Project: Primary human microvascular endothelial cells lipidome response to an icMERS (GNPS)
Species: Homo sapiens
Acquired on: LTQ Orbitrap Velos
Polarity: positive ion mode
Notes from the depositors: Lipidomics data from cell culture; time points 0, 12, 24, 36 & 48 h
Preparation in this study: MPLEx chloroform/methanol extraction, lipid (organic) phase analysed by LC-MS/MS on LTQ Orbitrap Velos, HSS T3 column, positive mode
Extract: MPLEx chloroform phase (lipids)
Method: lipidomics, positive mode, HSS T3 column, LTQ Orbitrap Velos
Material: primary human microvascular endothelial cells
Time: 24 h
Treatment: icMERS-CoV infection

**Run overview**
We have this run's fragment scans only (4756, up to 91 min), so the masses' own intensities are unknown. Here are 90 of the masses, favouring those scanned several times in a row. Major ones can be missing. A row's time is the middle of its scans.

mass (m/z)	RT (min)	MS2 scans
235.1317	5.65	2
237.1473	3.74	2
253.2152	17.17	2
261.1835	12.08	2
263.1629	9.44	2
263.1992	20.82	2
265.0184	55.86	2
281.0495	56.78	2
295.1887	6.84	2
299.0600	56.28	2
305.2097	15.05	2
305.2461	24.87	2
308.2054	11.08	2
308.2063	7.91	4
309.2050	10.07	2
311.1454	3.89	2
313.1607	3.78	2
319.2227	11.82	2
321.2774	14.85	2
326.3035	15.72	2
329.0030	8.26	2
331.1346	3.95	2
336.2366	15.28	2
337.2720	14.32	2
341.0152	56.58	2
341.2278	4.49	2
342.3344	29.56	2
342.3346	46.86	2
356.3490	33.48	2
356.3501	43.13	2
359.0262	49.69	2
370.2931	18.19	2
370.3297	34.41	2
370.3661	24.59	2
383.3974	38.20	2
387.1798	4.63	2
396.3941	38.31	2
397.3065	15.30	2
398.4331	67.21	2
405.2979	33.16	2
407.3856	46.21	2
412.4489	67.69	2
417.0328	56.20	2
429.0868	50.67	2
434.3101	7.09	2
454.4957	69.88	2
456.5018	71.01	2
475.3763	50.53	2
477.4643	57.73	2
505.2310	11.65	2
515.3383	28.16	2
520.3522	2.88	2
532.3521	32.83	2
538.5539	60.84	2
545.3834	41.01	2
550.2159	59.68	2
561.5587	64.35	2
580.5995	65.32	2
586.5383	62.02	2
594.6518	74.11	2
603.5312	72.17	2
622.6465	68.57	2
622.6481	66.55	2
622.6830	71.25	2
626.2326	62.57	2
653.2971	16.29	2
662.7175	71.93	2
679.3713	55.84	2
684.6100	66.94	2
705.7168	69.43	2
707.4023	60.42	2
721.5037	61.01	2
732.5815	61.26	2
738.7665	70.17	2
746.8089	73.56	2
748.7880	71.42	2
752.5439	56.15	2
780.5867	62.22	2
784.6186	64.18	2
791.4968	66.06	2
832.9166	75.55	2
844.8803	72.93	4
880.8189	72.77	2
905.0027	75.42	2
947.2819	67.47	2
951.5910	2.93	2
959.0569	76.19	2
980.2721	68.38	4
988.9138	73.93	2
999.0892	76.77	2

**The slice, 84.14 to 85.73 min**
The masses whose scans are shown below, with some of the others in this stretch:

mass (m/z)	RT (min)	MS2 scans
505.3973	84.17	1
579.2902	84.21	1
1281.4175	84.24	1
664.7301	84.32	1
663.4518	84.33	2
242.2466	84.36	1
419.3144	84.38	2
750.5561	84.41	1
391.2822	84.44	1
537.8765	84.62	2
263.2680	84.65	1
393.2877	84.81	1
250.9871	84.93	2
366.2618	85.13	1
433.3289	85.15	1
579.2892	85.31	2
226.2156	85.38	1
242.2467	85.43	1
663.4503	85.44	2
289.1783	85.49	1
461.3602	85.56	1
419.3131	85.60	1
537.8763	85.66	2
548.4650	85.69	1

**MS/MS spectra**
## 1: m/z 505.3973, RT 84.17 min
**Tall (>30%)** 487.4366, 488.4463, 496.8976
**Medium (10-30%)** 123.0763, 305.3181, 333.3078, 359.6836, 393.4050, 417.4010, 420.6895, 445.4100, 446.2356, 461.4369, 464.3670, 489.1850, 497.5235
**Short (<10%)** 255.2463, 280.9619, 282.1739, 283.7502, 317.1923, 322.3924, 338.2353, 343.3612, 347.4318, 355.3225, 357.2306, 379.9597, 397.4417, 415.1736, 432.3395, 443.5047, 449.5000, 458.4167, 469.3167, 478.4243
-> Best ion formula, uncertain: C30H53N2O4+. This scan alone may not settle the call.

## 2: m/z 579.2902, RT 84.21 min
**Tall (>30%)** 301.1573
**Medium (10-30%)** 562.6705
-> Best ion formula, uncertain: C32H44NaO8+. Confidence 0.85.
Structure candidates for C32H44O8 [M+Na]+, most likely first: 21% Cucurbitacin E, CC(=O)OC(C)(C)C=CC(=O)C(C)(O)C1C(O)CC2(C)C3CC=C4C(C=C(O)C(=O)C4(C)C)C3(C)C(=O)CC12C | 79% not listed
Peak assignments: 301.1573 = C22H21O+

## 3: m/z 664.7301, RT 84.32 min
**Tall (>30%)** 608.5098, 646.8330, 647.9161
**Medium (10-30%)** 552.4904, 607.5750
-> Reads as inorganic or metal-containing ion. Confidence 0.65.

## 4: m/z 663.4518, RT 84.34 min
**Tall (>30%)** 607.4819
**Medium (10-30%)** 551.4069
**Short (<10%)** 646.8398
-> Ion formula C42H64O4P+; adduct and structure open. This scan alone may not settle the call. Much of the strong signal is not assigned to this ion.

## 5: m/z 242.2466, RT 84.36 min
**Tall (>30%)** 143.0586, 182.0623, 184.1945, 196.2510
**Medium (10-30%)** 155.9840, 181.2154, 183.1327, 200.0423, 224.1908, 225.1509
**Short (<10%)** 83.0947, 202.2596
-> Best ion formula, uncertain: C15H32NO+. This scan alone may not settle the call. Much of the strong signal is not assigned to this ion.

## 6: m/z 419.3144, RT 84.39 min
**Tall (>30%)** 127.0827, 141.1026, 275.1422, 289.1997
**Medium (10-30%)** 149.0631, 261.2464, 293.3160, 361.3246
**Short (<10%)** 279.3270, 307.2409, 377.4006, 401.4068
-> Best ion formula, uncertain: C26H43O4+. This scan alone may not settle the call. Much of the strong signal is not assigned to this ion.

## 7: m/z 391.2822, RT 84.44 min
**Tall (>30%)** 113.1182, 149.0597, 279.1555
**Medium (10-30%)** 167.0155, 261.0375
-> Likely formula C24H38O4 ([M+H]+, ion C24H39O4+). Much of the strong signal is not assigned to this ion.

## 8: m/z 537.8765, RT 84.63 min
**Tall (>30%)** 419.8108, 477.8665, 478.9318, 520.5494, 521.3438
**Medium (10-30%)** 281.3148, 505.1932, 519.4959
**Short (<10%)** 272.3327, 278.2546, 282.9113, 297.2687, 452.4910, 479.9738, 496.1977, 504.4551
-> Reads as inorganic or metal-containing ion. This scan alone may not settle the call. Confidence 0.78.

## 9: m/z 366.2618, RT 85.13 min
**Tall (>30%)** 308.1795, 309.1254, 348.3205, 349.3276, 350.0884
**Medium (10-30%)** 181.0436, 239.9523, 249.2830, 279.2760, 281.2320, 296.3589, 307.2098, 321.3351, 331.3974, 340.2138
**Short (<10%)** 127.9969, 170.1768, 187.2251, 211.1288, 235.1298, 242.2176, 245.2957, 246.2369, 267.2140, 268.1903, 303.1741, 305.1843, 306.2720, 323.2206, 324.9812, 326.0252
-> Best ion formula, uncertain: C21H36NO4+. This scan alone may not settle the call. Much of the strong signal is not assigned to this ion.

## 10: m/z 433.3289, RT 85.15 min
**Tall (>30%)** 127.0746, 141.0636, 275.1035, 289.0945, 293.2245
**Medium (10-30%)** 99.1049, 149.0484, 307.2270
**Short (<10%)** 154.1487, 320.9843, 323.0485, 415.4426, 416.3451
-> Best ion formula, uncertain: C27H45O4+. Much of the strong signal is not assigned to this ion.

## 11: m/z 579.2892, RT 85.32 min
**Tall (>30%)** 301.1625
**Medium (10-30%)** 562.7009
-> Best ion formula, uncertain: C32H44NaO8+. This scan alone may not settle the call. Confidence 0.75.
Peak assignments: 301.1625 = C15H25O6+

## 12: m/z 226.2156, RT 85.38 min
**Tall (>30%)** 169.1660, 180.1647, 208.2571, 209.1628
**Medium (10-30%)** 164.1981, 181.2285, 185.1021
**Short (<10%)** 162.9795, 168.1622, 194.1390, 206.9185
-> Best ion formula, uncertain: C14H28NO+. Another ion of the same compound would help confirm this. Much of the strong signal is not assigned to this ion.

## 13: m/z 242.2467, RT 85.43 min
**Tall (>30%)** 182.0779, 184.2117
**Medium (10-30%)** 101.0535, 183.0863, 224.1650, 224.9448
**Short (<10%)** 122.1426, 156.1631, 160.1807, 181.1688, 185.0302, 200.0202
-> Best ion formula, uncertain: C15H32NO+. This scan alone may not settle the call. Much of the strong signal is not assigned to this ion.

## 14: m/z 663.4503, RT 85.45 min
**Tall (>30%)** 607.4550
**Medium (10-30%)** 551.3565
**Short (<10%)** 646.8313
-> Ion formula C42H64O4P+; adduct and structure open. This scan alone may not settle the call. Much of the strong signal is not assigned to this ion.

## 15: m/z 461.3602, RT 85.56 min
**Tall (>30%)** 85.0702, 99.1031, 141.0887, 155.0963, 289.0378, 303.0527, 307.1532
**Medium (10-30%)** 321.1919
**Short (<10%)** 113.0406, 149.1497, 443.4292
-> Best ion formula, uncertain: C29H49O4+. Another ion of the same compound would help confirm this. Much of the strong signal is not assigned to this ion.

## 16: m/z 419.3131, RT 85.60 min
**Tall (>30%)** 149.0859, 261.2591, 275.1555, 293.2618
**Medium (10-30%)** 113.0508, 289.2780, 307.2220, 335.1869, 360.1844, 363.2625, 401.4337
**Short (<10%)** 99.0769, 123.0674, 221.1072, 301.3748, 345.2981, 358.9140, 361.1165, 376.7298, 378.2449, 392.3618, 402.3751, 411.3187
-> Best ion formula, uncertain: C26H43O4+. This scan alone may not settle the call. Much of the strong signal is not assigned to this ion.

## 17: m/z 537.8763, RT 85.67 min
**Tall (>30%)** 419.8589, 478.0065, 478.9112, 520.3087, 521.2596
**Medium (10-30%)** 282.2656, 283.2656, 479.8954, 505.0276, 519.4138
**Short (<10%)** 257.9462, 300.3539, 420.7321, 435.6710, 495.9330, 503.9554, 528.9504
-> Reads as inorganic or metal-containing ion. This scan alone may not settle the call. Confidence 0.78.

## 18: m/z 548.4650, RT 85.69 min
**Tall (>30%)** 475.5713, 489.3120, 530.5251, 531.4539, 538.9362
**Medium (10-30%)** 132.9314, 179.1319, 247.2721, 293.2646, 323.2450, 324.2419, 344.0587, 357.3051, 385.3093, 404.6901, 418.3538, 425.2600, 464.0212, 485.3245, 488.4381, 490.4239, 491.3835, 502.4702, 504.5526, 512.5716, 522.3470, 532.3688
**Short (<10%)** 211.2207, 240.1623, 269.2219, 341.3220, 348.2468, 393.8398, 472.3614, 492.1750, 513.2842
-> Best ion formula, uncertain: C34H62NO4+. Much of the strong signal is not assigned to this ion.

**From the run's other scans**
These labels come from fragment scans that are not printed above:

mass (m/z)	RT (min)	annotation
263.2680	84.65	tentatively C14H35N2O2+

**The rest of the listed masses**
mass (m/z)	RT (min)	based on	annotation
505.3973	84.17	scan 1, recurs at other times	tentatively C30H53N2O4+ (perhaps background, or a peak's tail)
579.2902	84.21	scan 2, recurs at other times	tentatively C32H44NaO8+ (perhaps background, or a peak's tail)
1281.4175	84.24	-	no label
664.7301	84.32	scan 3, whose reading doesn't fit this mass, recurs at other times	no label (perhaps background, or a peak's tail)
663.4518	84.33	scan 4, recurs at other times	probably C42H64O4P+ (the spectrum may be mixed) (perhaps background, or a peak's tail)
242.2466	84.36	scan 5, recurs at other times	tentatively C15H32NO+ (the spectrum may be mixed) (perhaps background, or a peak's tail)
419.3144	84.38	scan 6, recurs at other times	tentatively C26H43O4+ (the spectrum may be mixed) (perhaps background, or a peak's tail)
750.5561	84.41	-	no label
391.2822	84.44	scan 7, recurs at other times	probably C24H38O4 [M+H]+ (the spectrum may be mixed) (perhaps background, or a peak's tail)
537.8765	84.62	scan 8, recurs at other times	probably an inorganic or metal-containing ion (perhaps background, or a peak's tail)
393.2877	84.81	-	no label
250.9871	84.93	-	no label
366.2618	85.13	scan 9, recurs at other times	tentatively C21H36NO4+ (the spectrum may be mixed) (perhaps background, or a peak's tail)
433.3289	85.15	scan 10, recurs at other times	tentatively C27H45O4+ (the spectrum may be mixed) (perhaps background, or a peak's tail)
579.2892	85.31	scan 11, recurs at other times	tentatively C32H44NaO8+ (perhaps background, or a peak's tail)
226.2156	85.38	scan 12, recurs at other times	tentatively C14H28NO+ (the spectrum may be mixed) (perhaps background, or a peak's tail)
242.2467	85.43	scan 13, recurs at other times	tentatively C15H32NO+ (the spectrum may be mixed) (perhaps background, or a peak's tail)
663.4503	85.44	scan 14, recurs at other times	probably C42H64O4P+ (the spectrum may be mixed) (perhaps background, or a peak's tail)
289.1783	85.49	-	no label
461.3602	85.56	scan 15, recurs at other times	tentatively C29H49O4+ (the spectrum may be mixed) (perhaps background, or a peak's tail)
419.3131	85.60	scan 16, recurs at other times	tentatively C26H43O4+ (the spectrum may be mixed) (perhaps background, or a peak's tail)
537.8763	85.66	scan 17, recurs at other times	probably an inorganic or metal-containing ion (perhaps background, or a peak's tail)
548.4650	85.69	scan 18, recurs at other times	tentatively C34H62NO4+ (the spectrum may be mixed) (perhaps background, or a peak's tail)